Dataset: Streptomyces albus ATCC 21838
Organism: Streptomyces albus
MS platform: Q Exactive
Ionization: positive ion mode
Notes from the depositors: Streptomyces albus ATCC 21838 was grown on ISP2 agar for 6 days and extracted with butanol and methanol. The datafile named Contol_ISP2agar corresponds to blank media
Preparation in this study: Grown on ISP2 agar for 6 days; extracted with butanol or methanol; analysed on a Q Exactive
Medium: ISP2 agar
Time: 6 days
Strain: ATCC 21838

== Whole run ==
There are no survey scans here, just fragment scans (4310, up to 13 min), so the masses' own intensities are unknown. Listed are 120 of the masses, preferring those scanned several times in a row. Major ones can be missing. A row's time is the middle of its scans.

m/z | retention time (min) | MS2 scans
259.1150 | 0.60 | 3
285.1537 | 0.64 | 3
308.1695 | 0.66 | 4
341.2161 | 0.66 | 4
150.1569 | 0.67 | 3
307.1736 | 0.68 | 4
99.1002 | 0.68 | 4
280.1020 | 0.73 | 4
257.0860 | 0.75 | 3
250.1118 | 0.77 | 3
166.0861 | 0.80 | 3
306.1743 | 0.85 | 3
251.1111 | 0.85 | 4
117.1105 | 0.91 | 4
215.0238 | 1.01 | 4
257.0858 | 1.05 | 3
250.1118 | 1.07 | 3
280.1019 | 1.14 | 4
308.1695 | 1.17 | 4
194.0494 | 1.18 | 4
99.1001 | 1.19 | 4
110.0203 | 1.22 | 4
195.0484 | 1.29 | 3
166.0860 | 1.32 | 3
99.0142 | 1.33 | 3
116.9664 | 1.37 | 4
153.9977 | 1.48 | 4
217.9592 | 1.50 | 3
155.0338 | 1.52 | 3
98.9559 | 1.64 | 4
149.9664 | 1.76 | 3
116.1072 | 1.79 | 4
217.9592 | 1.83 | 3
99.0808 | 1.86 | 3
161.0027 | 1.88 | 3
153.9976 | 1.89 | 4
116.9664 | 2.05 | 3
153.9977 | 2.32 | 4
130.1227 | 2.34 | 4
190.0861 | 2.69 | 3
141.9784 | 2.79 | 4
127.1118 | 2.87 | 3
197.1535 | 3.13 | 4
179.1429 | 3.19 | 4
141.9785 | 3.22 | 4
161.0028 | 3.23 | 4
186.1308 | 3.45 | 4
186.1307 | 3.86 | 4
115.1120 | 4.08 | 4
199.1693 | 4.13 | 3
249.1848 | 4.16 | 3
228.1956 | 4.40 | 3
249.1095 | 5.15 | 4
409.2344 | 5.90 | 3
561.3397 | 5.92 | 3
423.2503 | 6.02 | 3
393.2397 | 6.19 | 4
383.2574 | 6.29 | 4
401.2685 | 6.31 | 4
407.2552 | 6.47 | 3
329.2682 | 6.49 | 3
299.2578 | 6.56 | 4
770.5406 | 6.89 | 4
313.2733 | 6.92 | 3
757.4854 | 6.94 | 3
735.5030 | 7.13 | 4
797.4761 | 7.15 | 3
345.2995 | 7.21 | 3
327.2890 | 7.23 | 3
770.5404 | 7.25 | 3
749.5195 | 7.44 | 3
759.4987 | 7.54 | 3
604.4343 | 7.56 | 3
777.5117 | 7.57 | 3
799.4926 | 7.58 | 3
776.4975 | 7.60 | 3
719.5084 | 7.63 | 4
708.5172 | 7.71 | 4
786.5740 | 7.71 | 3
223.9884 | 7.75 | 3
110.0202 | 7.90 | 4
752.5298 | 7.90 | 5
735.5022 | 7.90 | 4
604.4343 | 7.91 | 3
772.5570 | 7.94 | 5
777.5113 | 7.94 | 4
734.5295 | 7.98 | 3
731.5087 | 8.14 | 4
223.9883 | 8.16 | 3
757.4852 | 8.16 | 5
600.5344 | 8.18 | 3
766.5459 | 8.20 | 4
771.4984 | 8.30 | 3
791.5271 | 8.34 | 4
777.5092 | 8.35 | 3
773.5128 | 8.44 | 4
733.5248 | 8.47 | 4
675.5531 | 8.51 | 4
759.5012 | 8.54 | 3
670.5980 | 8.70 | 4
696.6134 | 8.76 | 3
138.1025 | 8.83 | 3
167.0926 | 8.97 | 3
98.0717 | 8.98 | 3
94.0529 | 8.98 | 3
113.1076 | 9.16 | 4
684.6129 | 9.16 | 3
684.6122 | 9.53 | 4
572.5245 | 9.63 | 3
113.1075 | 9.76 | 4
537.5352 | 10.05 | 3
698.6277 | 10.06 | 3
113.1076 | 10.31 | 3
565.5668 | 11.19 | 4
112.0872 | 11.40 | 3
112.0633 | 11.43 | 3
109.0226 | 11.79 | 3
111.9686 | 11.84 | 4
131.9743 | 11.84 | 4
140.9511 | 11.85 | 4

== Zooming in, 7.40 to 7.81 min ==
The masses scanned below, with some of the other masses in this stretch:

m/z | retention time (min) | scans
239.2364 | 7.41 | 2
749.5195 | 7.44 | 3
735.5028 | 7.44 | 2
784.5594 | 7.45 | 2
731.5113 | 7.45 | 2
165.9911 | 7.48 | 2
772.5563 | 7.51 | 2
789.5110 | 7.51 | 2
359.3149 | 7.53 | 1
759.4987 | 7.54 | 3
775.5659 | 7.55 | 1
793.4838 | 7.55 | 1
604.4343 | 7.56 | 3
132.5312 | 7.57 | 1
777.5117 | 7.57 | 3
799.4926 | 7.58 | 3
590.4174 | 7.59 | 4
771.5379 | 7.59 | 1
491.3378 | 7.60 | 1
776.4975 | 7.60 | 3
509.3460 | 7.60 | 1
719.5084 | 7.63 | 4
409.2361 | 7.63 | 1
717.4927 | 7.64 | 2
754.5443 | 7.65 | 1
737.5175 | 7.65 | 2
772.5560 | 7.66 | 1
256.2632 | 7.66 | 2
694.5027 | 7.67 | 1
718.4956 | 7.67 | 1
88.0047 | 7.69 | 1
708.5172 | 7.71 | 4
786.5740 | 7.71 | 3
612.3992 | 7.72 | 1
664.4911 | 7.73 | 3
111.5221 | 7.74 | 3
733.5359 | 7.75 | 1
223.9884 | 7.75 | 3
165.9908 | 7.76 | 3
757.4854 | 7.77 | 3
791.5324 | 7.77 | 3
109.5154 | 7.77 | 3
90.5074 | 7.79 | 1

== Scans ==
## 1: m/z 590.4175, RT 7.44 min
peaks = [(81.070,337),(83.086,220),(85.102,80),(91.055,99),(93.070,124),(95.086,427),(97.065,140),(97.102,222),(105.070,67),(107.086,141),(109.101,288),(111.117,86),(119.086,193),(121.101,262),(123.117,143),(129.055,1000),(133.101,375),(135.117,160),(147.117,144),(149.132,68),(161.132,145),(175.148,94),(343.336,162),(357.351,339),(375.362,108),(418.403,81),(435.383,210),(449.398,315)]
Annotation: Tentative composition C31H61NO7P+. Confidence 0.90. Class: Glycerophospholipids.
Peaks: 81.070 = C6H9+ | 83.086 = C6H11+ | 85.102 = C6H13+ | 91.055 = C7H7+ | 93.070 = C7H9+ | 95.086 = C7H11+ | 97.065 = C6H9O+ | 97.102 = C7H13+ | 105.070 = C8H9+ | 107.086 = C8H11+ | 109.101 = C8H13+ | 111.117 = C8H15+ | 119.086 = C9H11+ | 121.101 = C9H13+ | 123.117 = C9H15+ | 129.055 = C6H9O3+ | 133.101 = C10H13+ | 135.117 = C10H15+ | 147.117 = C11H15+ | 149.132 = C11H17+ | 161.132 = C12H17+ | 175.148 = C13H19+ | 343.336 = C25H43+ | 357.351 = C26H45+ | 375.362 = C26H47O+ | 435.383 = C28H51O3+ | 449.398 = C29H53O3+

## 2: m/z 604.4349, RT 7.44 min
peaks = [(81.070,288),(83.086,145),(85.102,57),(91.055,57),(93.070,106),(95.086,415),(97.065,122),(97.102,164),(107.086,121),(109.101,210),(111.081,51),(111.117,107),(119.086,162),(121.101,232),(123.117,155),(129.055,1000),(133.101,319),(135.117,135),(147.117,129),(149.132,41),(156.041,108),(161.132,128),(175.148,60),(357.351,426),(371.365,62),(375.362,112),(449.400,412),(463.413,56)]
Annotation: C32H63NO7P+; most likely C32H62NO7P as [M+H]+. No structure assigned. Confidence 0.78. Class: Glycerophospholipids.
Peaks: 81.070 = C6H9+ | 83.086 = C6H11+ | 85.102 = C6H13+ | 91.055 = C7H7+ | 93.070 = C7H9+ | 95.086 = C7H11+ | 97.065 = C6H9O+ | 97.102 = C7H13+ | 107.086 = C8H11+ | 109.101 = C8H13+ | 111.081 = C7H11O+ | 111.117 = C8H15+ | 119.086 = C9H11+ | 121.101 = C9H13+ | 123.117 = C9H15+ | 129.055 = C6H9O3+ | 133.101 = C10H13+ | 135.117 = C10H15+ | 147.117 = C11H15+ | 149.132 = C11H17+ | 156.041 = C3H11NO4P+ | 161.132 = C12H17+ | 175.148 = C13H19+ | 357.351 = C26H45+ | 375.362 = C26H47O+ | 449.400 = C29H53O3+

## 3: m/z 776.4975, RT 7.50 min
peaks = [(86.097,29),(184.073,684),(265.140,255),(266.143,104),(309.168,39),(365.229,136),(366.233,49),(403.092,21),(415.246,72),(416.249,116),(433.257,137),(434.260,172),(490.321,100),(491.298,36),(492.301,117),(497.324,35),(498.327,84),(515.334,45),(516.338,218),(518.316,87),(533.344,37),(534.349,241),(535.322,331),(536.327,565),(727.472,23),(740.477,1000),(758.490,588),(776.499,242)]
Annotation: Precursor loses H2O to 758.490, 2 H2O to 740.477.

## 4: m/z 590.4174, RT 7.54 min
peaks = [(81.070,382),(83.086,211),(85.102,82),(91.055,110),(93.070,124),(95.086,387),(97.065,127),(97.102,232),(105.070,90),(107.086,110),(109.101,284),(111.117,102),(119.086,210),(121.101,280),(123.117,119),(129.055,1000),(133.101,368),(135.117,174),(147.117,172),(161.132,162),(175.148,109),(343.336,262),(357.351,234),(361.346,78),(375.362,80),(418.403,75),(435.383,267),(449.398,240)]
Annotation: Tentative composition C31H61NO7P+. Confidence 0.90. Class: Glycerophospholipids.
Peaks: 81.070 = C6H9+ | 83.086 = C6H11+ | 85.102 = C6H13+ | 91.055 = C7H7+ | 93.070 = C7H9+ | 95.086 = C7H11+ | 97.065 = C6H9O+ | 97.102 = C7H13+ | 105.070 = C8H9+ | 107.086 = C8H11+ | 109.101 = C8H13+ | 111.117 = C8H15+ | 119.086 = C9H11+ | 121.101 = C9H13+ | 123.117 = C9H15+ | 129.055 = C6H9O3+ | 133.101 = C10H13+ | 135.117 = C10H15+ | 147.117 = C11H15+ | 161.132 = C12H17+ | 175.148 = C13H19+ | 343.336 = C25H43+ | 357.351 = C26H45+ | 361.346 = C25H45O+ | 375.362 = C26H47O+ | 435.383 = C28H51O3+ | 449.398 = C29H53O3+

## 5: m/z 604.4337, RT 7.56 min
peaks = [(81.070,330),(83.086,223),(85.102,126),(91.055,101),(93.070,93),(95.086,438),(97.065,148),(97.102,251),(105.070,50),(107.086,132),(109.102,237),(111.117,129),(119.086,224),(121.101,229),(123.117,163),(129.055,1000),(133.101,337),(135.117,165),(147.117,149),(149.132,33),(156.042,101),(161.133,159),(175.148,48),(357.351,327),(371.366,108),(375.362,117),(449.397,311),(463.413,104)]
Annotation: C32H63NO7P+; most likely C32H62NO7P as [M+H]+. No structure assigned. Confidence 0.78. Class: Glycerophospholipids.
Peaks: 81.070 = C6H9+ | 83.086 = C6H11+ | 85.102 = C6H13+ | 91.055 = C7H7+ | 93.070 = C7H9+ | 95.086 = C7H11+ | 97.065 = C6H9O+ | 97.102 = C7H13+ | 105.070 = C8H9+ | 107.086 = C8H11+ | 109.102 = C8H13+ | 111.117 = C8H15+ | 119.086 = C9H11+ | 121.101 = C9H13+ | 123.117 = C9H15+ | 129.055 = C6H9O3+ | 133.101 = C10H13+ | 135.117 = C10H15+ | 147.117 = C11H15+ | 156.042 = C3H11NO4P+ | 161.133 = C12H17+ | 175.148 = C13H19+ | 357.351 = C26H45+ | 375.362 = C26H47O+

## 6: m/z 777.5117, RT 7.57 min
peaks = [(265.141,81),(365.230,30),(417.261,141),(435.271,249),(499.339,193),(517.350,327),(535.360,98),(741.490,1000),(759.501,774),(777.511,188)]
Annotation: C42H74NaO11+; most likely C42H74O11 as [M+Na]+. No structure assigned. Confidence 0.98. Class: Prenol lipids.
Peaks: 265.141 = C13H22NaO4+ | 417.261 = C23H38NaO5+ | 435.271 = C23H40NaO6+ | 499.339 = C29H48NaO5+ | 517.350 = C29H50NaO6+ | 535.360 = C29H52NaO7+ | 759.501 = C42H72NaO10+ | 777.511 = C42H74NaO11+ precursor

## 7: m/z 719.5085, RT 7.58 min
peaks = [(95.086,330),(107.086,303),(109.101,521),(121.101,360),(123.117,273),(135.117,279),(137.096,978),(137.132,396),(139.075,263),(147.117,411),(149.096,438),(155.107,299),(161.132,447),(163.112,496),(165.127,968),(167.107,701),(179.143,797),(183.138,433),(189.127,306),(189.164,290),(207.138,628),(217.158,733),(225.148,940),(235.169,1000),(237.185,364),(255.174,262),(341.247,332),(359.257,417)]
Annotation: Ion formula C42H71O9+; adduct and structure open. Confidence 0.92. Class: Prenol lipids.
Peaks: 95.086 = C7H11+ | 107.086 = C8H11+ | 109.101 = C8H13+ | 121.101 = C9H13+ | 123.117 = C9H15+ | 135.117 = C10H15+ | 137.096 = C9H13O+ | 137.132 = C10H17+ | 139.075 = C8H11O2+ | 147.117 = C11H15+ | 149.096 = C10H13O+ | 155.107 = C9H15O2+ | 161.132 = C12H17+ | 163.112 = C11H15O+ | 165.127 = C11H17O+ | 167.107 = C10H15O2+ | 179.143 = C12H19O+ | 183.138 = C11H19O2+ | 189.127 = C13H17O+ | 189.164 = C14H21+ | 207.138 = C13H19O2+ | 217.158 = C15H21O+ | 235.169 = C15H23O2+ | 237.185 = C15H25O2+ | 255.174 = C18H23O+ | 359.257 = C23H35O3+

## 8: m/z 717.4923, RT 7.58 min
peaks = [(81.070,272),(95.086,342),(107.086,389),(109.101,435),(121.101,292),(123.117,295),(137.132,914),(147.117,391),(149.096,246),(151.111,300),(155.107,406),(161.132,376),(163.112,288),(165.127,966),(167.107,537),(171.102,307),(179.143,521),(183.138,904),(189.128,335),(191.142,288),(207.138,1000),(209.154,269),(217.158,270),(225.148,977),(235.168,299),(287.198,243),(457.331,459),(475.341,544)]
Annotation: [M+H-H2O]+ of C42H70O10; a weak lead is 17-Epi-deoxy(O-8)-salinomycin, CCC(C(=O)O)C1CCC(C)C(C(C)C(O)C(C)C(=O)C(CC)C2OC3(C=CCC4(CCC(C)(C5CCC(O)(CC)C(C)O5)O4)O3)C(C)CC2C)O1 or something close to it. Confidence 0.51. Class: Prenol lipids.
Possible structures (probability): 35% 17-Epi-deoxy(O-8)-salinomycin, CCC(C(=O)O)C1CCC(C)C(C(C)C(O)C(C)C(=O)C(CC)C2OC3(C=CCC4(CCC(C)(C5CCC(O)(CC)C(C)O5)O4)O3)C(C)CC2C)O1 as [M+H-H2O]+ | 12% CCC(C(=O)O)C1CCC(C)C(C(C)C(O)C(C)C(=O)C(CC)C2OC3(CCC(O)C4(CCC(C)(C5CCC(O)(CC)C(C)O5)O4)O3)C(C)CC2C)O1 as [M+H-2H2O]+ | 5% CCC(CC(C)C(O)C(C)C1OC(C(CC)C(=O)O)CCC1C)C1OC2(C=CC(=O)C3(CCC(C)(C4CCC(O)(CC)C(C)O4)O3)O2)C(C)CC1C as [M+H-H2O]+ | 4% CCC1CCC(C2(C)CCC3(O2)OC2(CCC3=O)OC(C(CC)C(=O)C(C)C(O)C(C)C3OC(C(CC)C(=O)O)CCC3C)C(C)CC2C)OC1C as [M+H-H2O]+ | 44% other
Peaks: 81.070 = C6H9+ | 95.086 = C7H11+ | 107.086 = C8H11+ | 109.101 = C8H13+ | 121.101 = C9H13+ | 123.117 = C9H15+ | 137.132 = C10H17+ | 147.117 = C11H15+ | 149.096 = C10H13O+ | 151.111 = C10H15O+ | 155.107 = C9H15O2+ | 161.132 = C12H17+ | 163.112 = C11H15O+ | 165.127 = C11H17O+ | 167.107 = C10H15O2+ | 171.102 = C9H15O3+ | 179.143 = C12H19O+ | 183.138 = C11H19O2+ | 189.128 = C13H17O+ | 207.138 = C13H19O2+ | 209.154 = C13H21O2+ | 217.158 = C15H21O+ | 225.148 = C13H21O3+ | 457.331 = C29H45O4+

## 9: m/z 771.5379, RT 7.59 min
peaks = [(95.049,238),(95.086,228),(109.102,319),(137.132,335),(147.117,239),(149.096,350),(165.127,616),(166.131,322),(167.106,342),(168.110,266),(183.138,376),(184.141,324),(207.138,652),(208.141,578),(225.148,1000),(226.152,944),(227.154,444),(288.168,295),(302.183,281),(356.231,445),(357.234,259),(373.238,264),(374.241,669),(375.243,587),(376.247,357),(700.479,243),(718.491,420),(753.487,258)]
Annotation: Small ions: 149.096 C10H13O+, 147.117 C11H15+, 137.132 C10H17+, 109.102 C8H13+, 95.086 C7H11+, 95.049 C6H7O+.

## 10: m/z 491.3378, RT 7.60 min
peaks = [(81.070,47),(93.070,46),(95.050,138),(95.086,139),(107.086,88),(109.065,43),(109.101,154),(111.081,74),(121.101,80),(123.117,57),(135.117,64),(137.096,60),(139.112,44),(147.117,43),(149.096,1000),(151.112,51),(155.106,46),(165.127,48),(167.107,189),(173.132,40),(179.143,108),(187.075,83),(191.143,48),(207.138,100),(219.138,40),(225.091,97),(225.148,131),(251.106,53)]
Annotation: Tentative composition C29H47O6+. Another ion of the same compound would help confirm this. Confidence 0.55.
Peaks: 81.070 = C6H9+ | 93.070 = C7H9+ | 95.050 = C6H7O+ | 95.086 = C7H11+ | 107.086 = C8H11+ | 109.065 = C7H9O+ | 109.101 = C8H13+ | 111.081 = C7H11O+ | 121.101 = C9H13+ | 123.117 = C9H15+ | 135.117 = C10H15+ | 137.096 = C9H13O+ | 139.112 = C9H15O+ | 147.117 = C11H15+ | 149.096 = C10H13O+ | 151.112 = C10H15O+ | 155.106 = C9H15O2+ | 165.127 = C11H17O+ | 167.107 = C10H15O2+ | 173.132 = C13H17+ | 179.143 = C12H19O+ | 187.075 = C12H11O2+ | 191.143 = C13H19O+ | 207.138 = C13H19O2+ | 225.091 = C15H13O2+ | 251.106 = C17H15O2+

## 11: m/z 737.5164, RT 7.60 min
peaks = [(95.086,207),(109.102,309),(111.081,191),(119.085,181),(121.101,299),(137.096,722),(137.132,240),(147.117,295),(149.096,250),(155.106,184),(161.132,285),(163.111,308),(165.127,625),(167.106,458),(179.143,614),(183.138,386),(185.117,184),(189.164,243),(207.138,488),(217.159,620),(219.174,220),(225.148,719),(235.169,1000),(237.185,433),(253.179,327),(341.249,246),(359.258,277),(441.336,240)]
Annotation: C42H73O10+; most likely C42H72O10 as [M+H]+. No structure assigned. Confidence 0.86. Class: Prenol lipids.
Possible structures for C42H72O10 [M+H]+ (probability): 15% CCC(C(=O)O)C1CCC(C)C(C(C)C(O)C(C)C(=O)C(CC)C2OC3(CCCC4(CCC(C)(C5CCC(O)(CC)C(C)O5)O4)O3)C(C)CC2C)O1 | 10% CCC(C=O)C1CCC(C)C(C(C)C(O)C(C)C(=O)C(CC)C2OC3(CCC(O)C4(CCC(C)(C5CCC(O)(CC)C(C)O5)O4)O3)C(C)CC2C)O1 | 5% CCCCCC(OC(C)O)C1(C)CCC2(CC=CC3(OC(C(CC)C(=O)C(C)C(O)C(C)C4OC(C(CC)C(=O)O)CCC4C)C(C)CC3C)O2)O1 | 5% CCC(C(=O)O)C1CCC(C)C(C(C)C(O)C(C)C(=O)C(CC)C2OC3(C=CCC4(CCC(C)(CCCC(O)(CC)C(C)O)O4)O3)C(C)CC2C)O1 | 65% other
Peaks: 95.086 = C7H11+ | 109.102 = C8H13+ | 111.081 = C7H11O+ | 119.085 = C9H11+ | 121.101 = C9H13+ | 137.096 = C9H13O+ | 137.132 = C10H17+ | 147.117 = C11H15+ | 149.096 = C10H13O+ | 155.106 = C9H15O2+ | 161.132 = C12H17+ | 163.111 = C11H15O+ | 165.127 = C11H17O+ | 167.106 = C10H15O2+ | 179.143 = C12H19O+ | 183.138 = C11H19O2+ | 185.117 = C10H17O3+ | 189.164 = C14H21+ | 207.138 = C13H19O2+ | 217.159 = C15H21O+ | 219.174 = C15H23O+ | 235.169 = C15H23O2+ | 237.185 = C15H25O2+ | 253.179 = C15H25O3+ | 341.249 = C23H33O2+ | 359.258 = C23H35O3+ | 441.336 = C29H45O3+

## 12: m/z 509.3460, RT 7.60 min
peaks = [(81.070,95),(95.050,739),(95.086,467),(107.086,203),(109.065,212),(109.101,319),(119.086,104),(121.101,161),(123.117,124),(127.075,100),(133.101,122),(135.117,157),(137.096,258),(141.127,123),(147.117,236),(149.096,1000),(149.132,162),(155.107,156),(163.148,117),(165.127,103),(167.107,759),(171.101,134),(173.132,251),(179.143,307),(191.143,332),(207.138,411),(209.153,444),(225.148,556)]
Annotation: Tentative composition C29H49O7+. Confidence 0.80.
Peaks: 81.070 = C6H9+ | 95.050 = C6H7O+ | 95.086 = C7H11+ | 107.086 = C8H11+ | 109.065 = C7H9O+ | 109.101 = C8H13+ | 119.086 = C9H11+ | 121.101 = C9H13+ | 123.117 = C9H15+ | 127.075 = C7H11O2+ | 133.101 = C10H13+ | 135.117 = C10H15+ | 137.096 = C9H13O+ | 141.127 = C9H17O+ | 147.117 = C11H15+ | 149.096 = C10H13O+ | 149.132 = C11H17+ | 155.107 = C9H15O2+ | 163.148 = C12H19+ | 165.127 = C11H17O+ | 167.107 = C10H15O2+ | 171.101 = C9H15O3+ | 173.132 = C13H17+ | 179.143 = C12H19O+ | 191.143 = C13H19O+ | 207.138 = C13H19O2+ | 209.153 = C13H21O2+ | 225.148 = C13H21O3+

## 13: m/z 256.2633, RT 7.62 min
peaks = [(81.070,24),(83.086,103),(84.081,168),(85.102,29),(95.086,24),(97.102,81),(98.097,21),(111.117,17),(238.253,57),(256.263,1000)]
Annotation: C16H34NO+; most likely C16H33NO as [M+H]+. No structure assigned. Confidence 0.94.
Peaks: 81.070 = C6H9+ | 83.086 = C6H11+ | 84.081 = C5H10N+ | 85.102 = C6H13+ | 95.086 = C7H11+ | 97.102 = C7H13+ | 98.097 = C6H12N+ | 111.117 = C8H15+ | 238.253 = C16H32N+ | 256.263 = C16H34NO+ precursor

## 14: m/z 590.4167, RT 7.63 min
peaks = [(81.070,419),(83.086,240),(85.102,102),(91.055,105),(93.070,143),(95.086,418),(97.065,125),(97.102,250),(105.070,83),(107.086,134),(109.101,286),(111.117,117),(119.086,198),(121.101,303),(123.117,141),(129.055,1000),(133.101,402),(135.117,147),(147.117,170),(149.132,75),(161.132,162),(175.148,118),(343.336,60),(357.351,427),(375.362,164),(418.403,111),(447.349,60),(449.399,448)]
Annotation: Tentative composition C31H61NO7P+. Confidence 0.90. Class: Glycerophospholipids.
Peaks: 81.070 = C6H9+ | 83.086 = C6H11+ | 85.102 = C6H13+ | 91.055 = C7H7+ | 93.070 = C7H9+ | 95.086 = C7H11+ | 97.065 = C6H9O+ | 97.102 = C7H13+ | 105.070 = C8H9+ | 107.086 = C8H11+ | 109.101 = C8H13+ | 111.117 = C8H15+ | 119.086 = C9H11+ | 121.101 = C9H13+ | 123.117 = C9H15+ | 129.055 = C6H9O3+ | 133.101 = C10H13+ | 135.117 = C10H15+ | 147.117 = C11H15+ | 149.132 = C11H17+ | 161.132 = C12H17+ | 175.148 = C13H19+ | 343.336 = C25H43+ | 357.351 = C26H45+ | 375.362 = C26H47O+ | 447.349 = C28H47O4+ | 449.399 = C29H53O3+

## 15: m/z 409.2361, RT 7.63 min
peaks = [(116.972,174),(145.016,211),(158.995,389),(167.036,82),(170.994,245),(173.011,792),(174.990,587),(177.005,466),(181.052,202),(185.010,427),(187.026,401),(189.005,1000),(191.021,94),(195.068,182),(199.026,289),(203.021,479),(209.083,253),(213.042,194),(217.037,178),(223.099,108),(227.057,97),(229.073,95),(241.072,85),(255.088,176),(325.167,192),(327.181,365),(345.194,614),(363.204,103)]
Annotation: Likely calcium adduct ion: CaC18H38N2O4Na+. Confidence 0.69.

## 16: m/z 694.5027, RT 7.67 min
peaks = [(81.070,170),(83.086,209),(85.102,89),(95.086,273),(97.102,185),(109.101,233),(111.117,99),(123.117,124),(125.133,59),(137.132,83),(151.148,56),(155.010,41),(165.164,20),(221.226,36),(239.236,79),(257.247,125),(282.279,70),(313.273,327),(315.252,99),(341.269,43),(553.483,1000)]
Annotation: Ion formula C36H73NO9P+; adduct and structure open. Confidence 0.99. Class: Glycerophospholipids.
Peaks: 81.070 = C6H9+ | 83.086 = C6H11+ | 85.102 = C6H13+ | 95.086 = C7H11+ | 97.102 = C7H13+ | 109.101 = C8H13+ | 111.117 = C8H15+ | 123.117 = C9H15+ | 125.133 = C9H17+ | 137.132 = C10H17+ | 151.148 = C11H19+ | 155.010 = C3H8O5P+ | 239.236 = C16H31O+ | 257.247 = C16H33O2+ | 282.279 = C18H36NO+ | 313.273 = C19H37O3+ | 341.269 = C20H37O4+ | 553.483 = C34H65O5+

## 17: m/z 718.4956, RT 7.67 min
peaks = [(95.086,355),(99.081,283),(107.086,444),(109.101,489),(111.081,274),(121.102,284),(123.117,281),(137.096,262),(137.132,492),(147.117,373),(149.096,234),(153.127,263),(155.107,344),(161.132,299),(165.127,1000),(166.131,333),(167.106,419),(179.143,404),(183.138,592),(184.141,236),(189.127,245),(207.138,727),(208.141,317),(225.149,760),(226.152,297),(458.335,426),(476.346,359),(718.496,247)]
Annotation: C42H69O9+; most likely C42H70O10 as [M+H-H2O]+. No structure assigned. Confidence 0.75. Class: Prenol lipids. The selected precursor is its M+1 isotope peak.

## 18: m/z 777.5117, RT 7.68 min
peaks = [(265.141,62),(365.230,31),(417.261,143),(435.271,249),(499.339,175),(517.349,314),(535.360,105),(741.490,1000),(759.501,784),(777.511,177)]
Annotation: C42H74NaO11+; most likely C42H74O11 as [M+Na]+. No structure assigned. Confidence 0.98. Class: Prenol lipids.
Peaks: 265.141 = C13H22NaO4+ | 417.261 = C23H38NaO5+ | 435.271 = C23H40NaO6+ | 499.339 = C29H48NaO5+ | 517.349 = C29H50NaO6+ | 535.360 = C29H52NaO7+ | 759.501 = C42H72NaO10+ | 777.511 = C42H74NaO11+ precursor

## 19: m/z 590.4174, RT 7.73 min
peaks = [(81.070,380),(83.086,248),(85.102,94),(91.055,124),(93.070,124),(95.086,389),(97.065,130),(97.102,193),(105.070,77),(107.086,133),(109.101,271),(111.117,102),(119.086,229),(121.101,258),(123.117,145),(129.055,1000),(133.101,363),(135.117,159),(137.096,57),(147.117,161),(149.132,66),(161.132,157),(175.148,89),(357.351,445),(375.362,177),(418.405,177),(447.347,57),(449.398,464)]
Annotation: C31H61NO7P+; most likely C31H60NO7P as [M+H]+. No structure assigned. Confidence 0.88. Class: Glycerophospholipids.
Peaks: 81.070 = C6H9+ | 83.086 = C6H11+ | 85.102 = C6H13+ | 91.055 = C7H7+ | 93.070 = C7H9+ | 95.086 = C7H11+ | 97.065 = C6H9O+ | 97.102 = C7H13+ | 105.070 = C8H9+ | 107.086 = C8H11+ | 109.101 = C8H13+ | 111.117 = C8H15+ | 119.086 = C9H11+ | 121.101 = C9H13+ | 123.117 = C9H15+ | 129.055 = C6H9O3+ | 133.101 = C10H13+ | 135.117 = C10H15+ | 137.096 = C9H13O+ | 147.117 = C11H15+ | 149.132 = C11H17+ | 161.132 = C12H17+ | 175.148 = C13H19+ | 357.351 = C26H45+ | 375.362 = C26H47O+ | 418.405 = C28H52NO+ | 447.347 = C28H47O4+ | 449.398 = C29H53O3+

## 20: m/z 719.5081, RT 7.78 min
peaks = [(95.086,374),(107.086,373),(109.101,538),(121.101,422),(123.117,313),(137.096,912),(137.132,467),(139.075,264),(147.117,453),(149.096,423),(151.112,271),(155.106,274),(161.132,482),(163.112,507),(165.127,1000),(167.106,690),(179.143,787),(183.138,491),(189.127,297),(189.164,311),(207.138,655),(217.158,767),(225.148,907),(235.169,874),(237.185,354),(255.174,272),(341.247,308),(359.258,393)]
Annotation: Elutes with scan 11, and the two masses fit one molecule, C42H72O10, as [M+H]+ there and [M+H-H2O]+ here. So this ion is probably C42H71O9+.
Peaks: 95.086 = C7H11+ | 107.086 = C8H11+ | 109.101 = C8H13+ | 121.101 = C9H13+ | 123.117 = C9H15+ | 137.096 = C9H13O+ | 137.132 = C10H17+ | 139.075 = C8H11O2+ | 147.117 = C11H15+ | 149.096 = C10H13O+ | 151.112 = C10H15O+ | 155.106 = C9H15O2+ | 161.132 = C12H17+ | 163.112 = C11H15O+ | 165.127 = C11H17O+ | 167.106 = C10H15O2+ | 179.143 = C12H19O+ | 183.138 = C11H19O2+ | 189.127 = C13H17O+ | 189.164 = C14H21+ | 207.138 = C13H19O2+ | 217.158 = C15H21O+ | 235.169 = C15H23O2+ | 237.185 = C15H25O2+ | 255.174 = C18H23O+ | 341.247 = C23H33O2+ | 359.258 = C23H35O3+

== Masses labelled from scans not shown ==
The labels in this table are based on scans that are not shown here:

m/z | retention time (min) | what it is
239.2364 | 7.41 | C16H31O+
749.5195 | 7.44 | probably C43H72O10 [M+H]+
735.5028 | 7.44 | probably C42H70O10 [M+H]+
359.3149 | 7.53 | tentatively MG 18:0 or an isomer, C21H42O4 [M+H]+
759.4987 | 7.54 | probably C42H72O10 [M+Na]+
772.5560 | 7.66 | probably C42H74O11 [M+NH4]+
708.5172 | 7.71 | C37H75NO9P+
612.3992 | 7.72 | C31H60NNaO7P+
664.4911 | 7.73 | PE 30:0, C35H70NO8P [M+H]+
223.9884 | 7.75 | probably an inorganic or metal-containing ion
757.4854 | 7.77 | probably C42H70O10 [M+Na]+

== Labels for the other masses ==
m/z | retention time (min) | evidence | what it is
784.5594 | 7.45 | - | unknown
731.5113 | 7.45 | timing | probably [M+H-H2O]+ of the molecule that gives 749.5195 (C43H72O10)
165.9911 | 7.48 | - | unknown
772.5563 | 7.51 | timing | probably [M+NH4]+ of the molecule that gives 777.5117 (C42H74O11)
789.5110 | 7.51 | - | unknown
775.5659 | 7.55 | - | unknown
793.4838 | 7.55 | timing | probably [M+K]+ of the molecule that gives 777.5117 (C42H74O11)
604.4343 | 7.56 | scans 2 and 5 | probably C32H62NO7P [M+H]+
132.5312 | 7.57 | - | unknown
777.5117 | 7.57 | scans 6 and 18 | probably C42H74O11 [M+Na]+
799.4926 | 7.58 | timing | probably [M+2Na-H]+ of the molecule that gives 777.5117 (C42H74O11)
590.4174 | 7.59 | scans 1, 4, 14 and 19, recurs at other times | probably C31H60NO7P [M+H]+ (perhaps background, or a peak's tail)
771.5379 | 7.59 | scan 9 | unknown
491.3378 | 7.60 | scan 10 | tentatively C29H47O6+
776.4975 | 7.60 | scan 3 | unknown
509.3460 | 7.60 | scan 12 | tentatively C29H49O7+
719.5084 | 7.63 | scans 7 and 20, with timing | probably [M+H-H2O]+ of the molecule that gives 737.5175 (C42H72O10)
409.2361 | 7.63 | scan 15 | probably a calcium adduct ion
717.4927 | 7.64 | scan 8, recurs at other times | tentatively 17-Epi-deoxy(O-8)-salinomycin or an isomer, C42H70O10 [M+H-H2O]+ (perhaps background, or a peak's tail)
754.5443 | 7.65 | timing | probably [M+NH4]+ of the molecule that gives 737.5175 (C42H72O10)
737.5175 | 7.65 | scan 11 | probably C42H72O10 [M+H]+
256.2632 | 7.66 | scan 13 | probably C16H33NO [M+H]+
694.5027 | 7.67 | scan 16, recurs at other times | C36H73NO9P+ (perhaps background, or a peak's tail)
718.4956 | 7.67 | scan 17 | perhaps an isotope peak of C42H69O9+
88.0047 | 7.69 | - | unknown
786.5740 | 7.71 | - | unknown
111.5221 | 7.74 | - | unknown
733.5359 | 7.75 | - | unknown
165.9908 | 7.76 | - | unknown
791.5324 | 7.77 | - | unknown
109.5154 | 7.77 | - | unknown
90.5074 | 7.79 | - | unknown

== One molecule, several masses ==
- At 7.44 min, 2 masses probably come from one molecule, C43H72O10: 749.5195 [M+H]+ and 731.5113 [M+H-H2O]+.
- At 7.57 min, 4 masses probably come from one molecule, C42H74O11: 777.5117 [M+Na]+, 772.5563 [M+NH4]+, 793.4838 [M+K]+ and 799.4926 [M+2Na-H]+.
- At 7.65 min, 3 masses probably come from one molecule, C42H72O10: 737.5175 [M+H]+, 754.5443 [M+NH4]+ and 719.5084 [M+H-H2O]+.